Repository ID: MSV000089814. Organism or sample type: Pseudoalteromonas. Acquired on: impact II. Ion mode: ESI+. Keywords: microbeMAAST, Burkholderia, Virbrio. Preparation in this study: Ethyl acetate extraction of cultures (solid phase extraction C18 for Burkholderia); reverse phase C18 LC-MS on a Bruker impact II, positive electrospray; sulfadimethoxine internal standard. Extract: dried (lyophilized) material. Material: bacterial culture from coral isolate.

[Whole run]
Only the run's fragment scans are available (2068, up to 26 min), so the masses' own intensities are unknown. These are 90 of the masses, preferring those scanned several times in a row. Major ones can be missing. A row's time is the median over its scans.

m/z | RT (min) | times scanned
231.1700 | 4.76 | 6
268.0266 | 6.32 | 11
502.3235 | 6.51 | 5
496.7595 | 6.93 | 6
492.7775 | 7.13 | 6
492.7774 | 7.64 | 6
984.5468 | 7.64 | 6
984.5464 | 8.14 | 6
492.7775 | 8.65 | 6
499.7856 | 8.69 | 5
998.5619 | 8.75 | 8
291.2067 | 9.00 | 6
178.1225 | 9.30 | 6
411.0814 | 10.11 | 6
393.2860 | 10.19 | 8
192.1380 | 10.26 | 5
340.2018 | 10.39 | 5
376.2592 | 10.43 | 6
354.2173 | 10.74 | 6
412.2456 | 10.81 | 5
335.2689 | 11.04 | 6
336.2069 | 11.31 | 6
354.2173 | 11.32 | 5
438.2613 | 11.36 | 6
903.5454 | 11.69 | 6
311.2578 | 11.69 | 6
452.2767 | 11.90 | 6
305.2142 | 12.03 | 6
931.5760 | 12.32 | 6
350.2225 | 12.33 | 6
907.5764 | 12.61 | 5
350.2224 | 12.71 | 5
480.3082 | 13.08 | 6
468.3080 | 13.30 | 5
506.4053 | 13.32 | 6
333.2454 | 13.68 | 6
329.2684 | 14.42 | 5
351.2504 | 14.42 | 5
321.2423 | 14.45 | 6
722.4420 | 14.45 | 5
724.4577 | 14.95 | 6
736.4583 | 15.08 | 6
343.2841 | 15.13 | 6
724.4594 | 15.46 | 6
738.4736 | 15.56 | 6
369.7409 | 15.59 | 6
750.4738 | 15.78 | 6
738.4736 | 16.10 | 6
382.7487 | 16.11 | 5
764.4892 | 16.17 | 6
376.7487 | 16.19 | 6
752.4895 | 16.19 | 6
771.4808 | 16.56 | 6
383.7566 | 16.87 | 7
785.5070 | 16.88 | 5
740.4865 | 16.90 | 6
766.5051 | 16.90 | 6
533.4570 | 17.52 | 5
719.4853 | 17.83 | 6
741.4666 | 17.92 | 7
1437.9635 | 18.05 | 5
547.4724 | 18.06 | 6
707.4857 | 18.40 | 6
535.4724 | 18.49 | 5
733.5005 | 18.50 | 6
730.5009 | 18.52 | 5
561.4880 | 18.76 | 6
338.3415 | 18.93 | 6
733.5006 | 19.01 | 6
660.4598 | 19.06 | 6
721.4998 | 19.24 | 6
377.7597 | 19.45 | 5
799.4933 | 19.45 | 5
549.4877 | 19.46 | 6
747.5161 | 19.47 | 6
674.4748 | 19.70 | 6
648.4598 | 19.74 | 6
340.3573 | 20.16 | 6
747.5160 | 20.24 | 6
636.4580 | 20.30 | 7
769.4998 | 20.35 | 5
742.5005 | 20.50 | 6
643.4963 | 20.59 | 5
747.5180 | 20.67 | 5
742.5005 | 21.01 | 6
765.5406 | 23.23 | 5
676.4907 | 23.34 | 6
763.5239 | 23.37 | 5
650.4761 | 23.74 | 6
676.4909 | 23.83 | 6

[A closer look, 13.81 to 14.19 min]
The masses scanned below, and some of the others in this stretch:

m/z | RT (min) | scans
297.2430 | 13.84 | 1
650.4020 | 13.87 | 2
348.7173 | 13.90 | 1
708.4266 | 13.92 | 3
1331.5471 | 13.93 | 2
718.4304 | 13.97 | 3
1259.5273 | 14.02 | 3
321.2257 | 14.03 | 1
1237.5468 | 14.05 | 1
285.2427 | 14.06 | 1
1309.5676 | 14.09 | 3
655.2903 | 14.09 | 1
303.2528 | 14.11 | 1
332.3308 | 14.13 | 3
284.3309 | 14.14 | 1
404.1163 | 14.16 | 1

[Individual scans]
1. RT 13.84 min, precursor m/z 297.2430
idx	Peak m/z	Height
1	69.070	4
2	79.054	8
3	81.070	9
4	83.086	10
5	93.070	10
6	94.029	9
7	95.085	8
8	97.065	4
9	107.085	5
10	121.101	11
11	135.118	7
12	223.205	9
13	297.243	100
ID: A weak lead: MG 15:1, C18H34O4, [M+H-H2O]+. Confidence 0.53.
Annotated peaks: 297.243: precursor; 223.205: C15H27O+ loss of C3H6O2; 121.101: C9H13+; 107.085: C8H11+; 97.065: C6H9O+; 95.085: C7H11+; 93.070: C7H9+; 83.086: C6H11+; 81.070: C6H9+; 79.054: C6H7+; 69.070: C5H9+

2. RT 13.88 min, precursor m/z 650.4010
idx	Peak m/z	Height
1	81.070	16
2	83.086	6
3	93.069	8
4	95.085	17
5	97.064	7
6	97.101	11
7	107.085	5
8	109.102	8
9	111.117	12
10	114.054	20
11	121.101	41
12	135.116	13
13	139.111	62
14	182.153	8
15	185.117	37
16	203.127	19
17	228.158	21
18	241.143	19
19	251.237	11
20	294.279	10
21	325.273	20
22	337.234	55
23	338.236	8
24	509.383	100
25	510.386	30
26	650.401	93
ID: Ion formula probably C32H61NO10P+.
Annotated peaks: 650.401: precursor; 509.383: C30H53O6+; 325.273: C20H37O3+; 294.279: C19H36NO+; 251.237: C17H31O+; 241.143: C13H21O4+; 203.127: C10H19O4+; 185.117: C10H17O3+; 139.111: C9H15O+; 135.116: C10H15+; 121.101: C9H13+; 114.054: C5H8NO2+; 111.117: C8H15+; 109.102: C8H13+; 107.085: C8H11+; 97.101: C7H13+; 97.064: C6H9O+; 95.085: C7H11+; 93.069: C7H9+; 83.086: C6H11+; 81.070: C6H9+

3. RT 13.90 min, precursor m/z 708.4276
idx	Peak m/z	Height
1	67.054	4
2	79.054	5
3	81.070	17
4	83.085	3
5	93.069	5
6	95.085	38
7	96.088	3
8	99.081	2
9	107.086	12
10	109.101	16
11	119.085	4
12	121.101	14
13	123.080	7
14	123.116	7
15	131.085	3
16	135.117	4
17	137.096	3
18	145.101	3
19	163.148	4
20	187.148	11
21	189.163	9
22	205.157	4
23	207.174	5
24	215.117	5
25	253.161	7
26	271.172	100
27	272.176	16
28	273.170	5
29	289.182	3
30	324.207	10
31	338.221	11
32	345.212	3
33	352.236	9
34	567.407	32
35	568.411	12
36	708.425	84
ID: Low-mass fragments fit 123.116 C9H15+, 123.080 C8H11O+, 121.101 C9H13+, 109.101 C8H13+, 107.086 C8H11+, 95.085 C7H11+, 81.070 C6H9+. Formula: undetermined. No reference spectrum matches.

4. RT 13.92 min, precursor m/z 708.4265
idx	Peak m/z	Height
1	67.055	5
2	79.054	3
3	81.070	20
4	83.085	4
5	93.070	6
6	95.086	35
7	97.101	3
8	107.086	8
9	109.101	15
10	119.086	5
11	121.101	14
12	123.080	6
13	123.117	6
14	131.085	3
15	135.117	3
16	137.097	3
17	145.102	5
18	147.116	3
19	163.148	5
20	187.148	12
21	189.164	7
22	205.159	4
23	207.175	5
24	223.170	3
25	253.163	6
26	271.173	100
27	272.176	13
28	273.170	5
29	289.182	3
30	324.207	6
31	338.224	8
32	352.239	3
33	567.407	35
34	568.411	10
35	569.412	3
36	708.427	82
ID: Losses from the precursor: C2H8NO4P to 567.407. Low-mass fragments fit 123.117 C9H15+, 123.080 C8H11O+, 121.101 C9H13+, 119.086 C9H11+, 109.101 C8H13+, 107.086 C8H11+, 95.086 C7H11+, 93.070 C7H9+, 81.070 C6H9+. Formula: undetermined. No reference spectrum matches.

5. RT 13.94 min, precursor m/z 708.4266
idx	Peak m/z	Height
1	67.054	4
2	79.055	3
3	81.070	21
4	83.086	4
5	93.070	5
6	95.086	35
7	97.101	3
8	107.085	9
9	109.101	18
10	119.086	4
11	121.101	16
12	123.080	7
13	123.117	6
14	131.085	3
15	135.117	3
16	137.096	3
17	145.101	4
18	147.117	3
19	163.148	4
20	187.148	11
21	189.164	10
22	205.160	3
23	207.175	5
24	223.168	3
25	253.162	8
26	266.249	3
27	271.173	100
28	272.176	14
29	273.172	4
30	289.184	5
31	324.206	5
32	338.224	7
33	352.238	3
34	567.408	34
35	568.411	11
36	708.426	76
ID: Losses from the precursor: C2H8NO4P to 567.408. Low-mass fragments fit 123.117 C9H15+, 123.080 C8H11O+, 121.101 C9H13+, 109.101 C8H13+, 107.085 C8H11+, 95.086 C7H11+, 93.070 C7H9+, 81.070 C6H9+. Formula: undetermined. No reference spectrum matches.

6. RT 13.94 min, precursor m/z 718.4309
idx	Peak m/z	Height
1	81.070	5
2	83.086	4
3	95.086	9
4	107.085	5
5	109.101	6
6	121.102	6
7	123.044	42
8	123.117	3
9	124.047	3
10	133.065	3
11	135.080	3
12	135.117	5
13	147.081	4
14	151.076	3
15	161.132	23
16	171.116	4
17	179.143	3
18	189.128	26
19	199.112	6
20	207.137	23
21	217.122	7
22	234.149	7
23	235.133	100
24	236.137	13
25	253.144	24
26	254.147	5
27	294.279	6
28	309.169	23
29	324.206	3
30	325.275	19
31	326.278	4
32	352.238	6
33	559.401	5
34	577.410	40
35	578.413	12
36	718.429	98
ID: Low-mass fragments fit 161.132 C12H17+, 123.044 C7H7O2+, 121.102 C9H13+, 109.101 C8H13+, 107.085 C8H11+, 95.086 C7H11+, 81.070 C6H9+. Formula: undetermined. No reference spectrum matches.

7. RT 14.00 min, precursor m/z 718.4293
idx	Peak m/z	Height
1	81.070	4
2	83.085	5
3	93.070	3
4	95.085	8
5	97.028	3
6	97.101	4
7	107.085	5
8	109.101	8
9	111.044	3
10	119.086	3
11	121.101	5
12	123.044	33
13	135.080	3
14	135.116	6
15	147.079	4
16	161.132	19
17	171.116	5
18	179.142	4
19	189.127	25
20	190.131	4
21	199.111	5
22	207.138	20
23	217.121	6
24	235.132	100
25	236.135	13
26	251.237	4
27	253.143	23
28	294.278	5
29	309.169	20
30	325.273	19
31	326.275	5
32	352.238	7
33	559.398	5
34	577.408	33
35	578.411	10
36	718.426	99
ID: Low-mass fragments fit 161.132 C12H17+, 123.044 C7H7O2+, 121.101 C9H13+, 109.101 C8H13+, 95.085 C7H11+. Formula: undetermined. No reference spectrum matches.

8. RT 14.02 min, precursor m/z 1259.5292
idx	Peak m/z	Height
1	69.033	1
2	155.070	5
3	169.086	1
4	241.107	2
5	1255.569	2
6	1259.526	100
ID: Low-mass fragments fit 169.086 C9H13O3+, 69.033 C4H5O+. Formula: undetermined. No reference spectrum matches.

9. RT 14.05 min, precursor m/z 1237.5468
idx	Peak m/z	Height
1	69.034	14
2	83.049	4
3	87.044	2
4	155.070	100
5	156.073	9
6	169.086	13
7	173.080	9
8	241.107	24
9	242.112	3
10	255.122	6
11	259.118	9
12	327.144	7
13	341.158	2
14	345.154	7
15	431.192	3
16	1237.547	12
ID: Low-mass fragments fit 155.070 C8H11O3+, 69.034 C4H5O+. Formula: undetermined. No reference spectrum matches.

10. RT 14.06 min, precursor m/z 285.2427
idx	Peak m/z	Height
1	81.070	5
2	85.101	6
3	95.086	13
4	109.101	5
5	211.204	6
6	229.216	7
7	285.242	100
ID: A weak lead: MG 14:0, C17H34O4, [M+H-H2O]+. Confidence 0.66.
Annotated peaks: 285.242: precursor; 229.216: C14H29O2+ loss of C3H4O; 109.101: C8H13+; 95.086: C7H11+; 85.101: C6H13+; 81.070: C6H9+

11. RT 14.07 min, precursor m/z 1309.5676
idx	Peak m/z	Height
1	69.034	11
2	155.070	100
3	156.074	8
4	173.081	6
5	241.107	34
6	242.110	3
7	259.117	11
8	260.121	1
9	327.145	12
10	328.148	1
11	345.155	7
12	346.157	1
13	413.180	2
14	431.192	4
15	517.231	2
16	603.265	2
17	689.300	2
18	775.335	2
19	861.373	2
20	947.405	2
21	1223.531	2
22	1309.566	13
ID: Ion formula probably C60H93O31+. Confidence 0.62.
Annotated peaks: 1309.566: precursor; 431.192: C20H31O10+; 345.155: C16H25O8+; 327.145: C16H23O7+; 259.117: C12H19O6+; 241.107: C12H17O5+; 173.081: C8H13O4+; 155.070: C8H11O3+; 69.034: C4H5O+
Possible structures for C60H92O31 [M+H]+ (probability): CC(O)CC(=O)OC(C)CC(=O)OC(C)CC(=O)OC(C)CC(=O)OC(C)CC(=O)OC(C)CC(=O)OC(C)CC(=O)OC(C)CC(=O)OC(C)CC(=O)OC(C)CC(=O)OC(C)CC(=O)OC(C)CC(=O)OC(C)CC(=O)OC(C)CC(=O)OC(C)CC(=O)O (in silico): 0.18; not listed: 0.82

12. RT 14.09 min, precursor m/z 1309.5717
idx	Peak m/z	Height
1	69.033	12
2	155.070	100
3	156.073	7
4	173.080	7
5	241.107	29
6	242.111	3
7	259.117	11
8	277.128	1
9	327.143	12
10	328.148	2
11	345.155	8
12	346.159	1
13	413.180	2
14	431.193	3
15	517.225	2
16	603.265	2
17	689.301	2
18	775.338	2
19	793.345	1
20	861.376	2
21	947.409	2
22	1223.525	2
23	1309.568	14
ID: Ion formula probably C60H93O31+. Confidence 0.62.
Annotated peaks: 1309.568: precursor; 345.155: C16H25O8+; 327.143: C16H23O7+; 259.117: C12H19O6+; 241.107: C12H17O5+; 173.080: C8H13O4+; 155.070: C8H11O3+; 69.033: C4H5O+
Possible structures for C60H92O31 [M+H]+ (probability): CC(O)CC(=O)OC(C)CC(=O)OC(C)CC(=O)OC(C)CC(=O)OC(C)CC(=O)OC(C)CC(=O)OC(C)CC(=O)OC(C)CC(=O)OC(C)CC(=O)OC(C)CC(=O)OC(C)CC(=O)OC(C)CC(=O)OC(C)CC(=O)OC(C)CC(=O)OC(C)CC(=O)O (in silico): 0.18; not listed: 0.82

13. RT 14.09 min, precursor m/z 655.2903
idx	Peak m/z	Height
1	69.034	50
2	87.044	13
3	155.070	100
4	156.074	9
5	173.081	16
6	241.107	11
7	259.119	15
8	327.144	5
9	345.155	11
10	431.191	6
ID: Low-mass fragments fit 155.070 C8H11O3+, 87.044 C4H7O2+, 69.034 C4H5O+. Formula: undetermined. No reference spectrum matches.

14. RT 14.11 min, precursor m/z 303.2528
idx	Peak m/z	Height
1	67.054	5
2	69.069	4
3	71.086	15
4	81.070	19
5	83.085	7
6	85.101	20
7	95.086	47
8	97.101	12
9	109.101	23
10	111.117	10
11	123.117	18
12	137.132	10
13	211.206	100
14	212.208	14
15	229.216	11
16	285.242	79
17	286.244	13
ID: Elutes with scan 10, and the two masses fit one molecule, C17H34O4, as [M+H-H2O]+ there and [M+H]+ here. MG 14:0, C17H34O4, [M+H]+ (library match). The spectrum gives chain length, not branching or attachment site.
Annotated peaks: 285.242: C17H33O3+ loss of H2O; 229.216: C14H29O2+ loss of C3H6O2; 211.206: C14H27O+ loss of C3H8O3; 137.132: C10H17+; 123.117: C9H15+; 111.117: C8H15+; 109.101: C8H13+; 97.101: C7H13+; 95.086: C7H11+; 85.101: C6H13+; 83.085: C6H11+; 81.070: C6H9+; 71.086: C5H11+; 69.069: C5H9+; 67.054: C5H7+

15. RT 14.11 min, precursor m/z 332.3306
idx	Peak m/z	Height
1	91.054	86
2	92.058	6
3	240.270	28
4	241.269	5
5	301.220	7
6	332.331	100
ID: [M]+ of C23H42N: Benzyl-dimethyl-tetradecylammonium, CCCCCCCCCCCCCC[N+](C)(C)Cc1ccccc1, or an isomer much like it. Confidence 0.97.
Annotated peaks: 332.331: precursor; 91.054: C7H7+

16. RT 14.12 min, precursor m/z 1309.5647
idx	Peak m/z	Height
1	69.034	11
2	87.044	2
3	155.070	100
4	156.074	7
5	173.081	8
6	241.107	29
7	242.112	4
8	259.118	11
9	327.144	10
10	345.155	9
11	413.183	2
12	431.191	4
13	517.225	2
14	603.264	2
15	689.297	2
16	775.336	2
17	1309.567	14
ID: Ion formula probably C60H93O31+. Confidence 0.62.
Annotated peaks: 1309.567: precursor; 431.191: C20H31O10+; 345.155: C16H25O8+; 327.144: C16H23O7+; 259.118: C12H19O6+; 241.107: C12H17O5+; 173.081: C8H13O4+; 155.070: C8H11O3+; 69.034: C4H5O+
Possible structures for C60H92O31 [M+H]+ (probability): CC(O)CC(=O)OC(C)CC(=O)OC(C)CC(=O)OC(C)CC(=O)OC(C)CC(=O)OC(C)CC(=O)OC(C)CC(=O)OC(C)CC(=O)OC(C)CC(=O)OC(C)CC(=O)OC(C)CC(=O)OC(C)CC(=O)OC(C)CC(=O)OC(C)CC(=O)OC(C)CC(=O)O (in silico): 0.18; not listed: 0.82

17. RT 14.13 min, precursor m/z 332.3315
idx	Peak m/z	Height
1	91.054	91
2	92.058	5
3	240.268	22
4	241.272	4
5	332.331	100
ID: [M]+ of C23H42N: Benzyl-dimethyl-tetradecylammonium, CCCCCCCCCCCCCC[N+](C)(C)Cc1ccccc1, or an isomer much like it. Confidence 0.93. Likely class: Benzene and substituted derivatives.
Annotated peaks: 332.331: precursor; 240.268: C16H34N+ loss of C7H8; 91.054: C7H7+

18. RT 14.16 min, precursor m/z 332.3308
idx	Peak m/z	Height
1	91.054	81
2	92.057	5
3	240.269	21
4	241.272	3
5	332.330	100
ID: [M]+ of C23H42N: Benzyl-dimethyl-tetradecylammonium, CCCCCCCCCCCCCC[N+](C)(C)Cc1ccccc1, or an isomer much like it. Confidence 0.94.
Annotated peaks: 332.330: precursor; 240.269: C16H34N+ loss of C7H8; 91.054: C7H7+

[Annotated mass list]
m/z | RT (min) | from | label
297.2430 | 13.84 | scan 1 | tentatively MG 15:1, C18H34O4 [M+H-H2O]+
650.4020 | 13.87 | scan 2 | tentatively C32H61NO10P+
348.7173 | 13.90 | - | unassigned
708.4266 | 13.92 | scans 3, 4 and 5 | unassigned
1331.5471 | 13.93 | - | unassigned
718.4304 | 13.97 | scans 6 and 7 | unassigned
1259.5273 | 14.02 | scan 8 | unassigned
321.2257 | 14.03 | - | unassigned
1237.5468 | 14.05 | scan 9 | unassigned
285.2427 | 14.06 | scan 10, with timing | probably [M+H-H2O]+ of the molecule that gives 303.2528 (putatively MG 14:0)
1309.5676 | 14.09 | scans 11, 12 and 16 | tentatively C60H93O31+
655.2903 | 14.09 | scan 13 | unassigned
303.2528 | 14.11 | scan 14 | putatively MG 14:0, C17H34O4 [M+H]+
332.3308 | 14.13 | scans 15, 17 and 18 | Benzyl-dimethyl-tetradecylammonium or an isomer, C23H42N [M]+, usually a lab contaminant
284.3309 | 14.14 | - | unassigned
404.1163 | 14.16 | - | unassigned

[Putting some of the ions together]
- At 14.11 min, 2 masses probably come from one molecule, putatively MG 14:0 (C17H34O4): 303.2528 [M+H]+ and 285.2427 [M+H-H2O]+.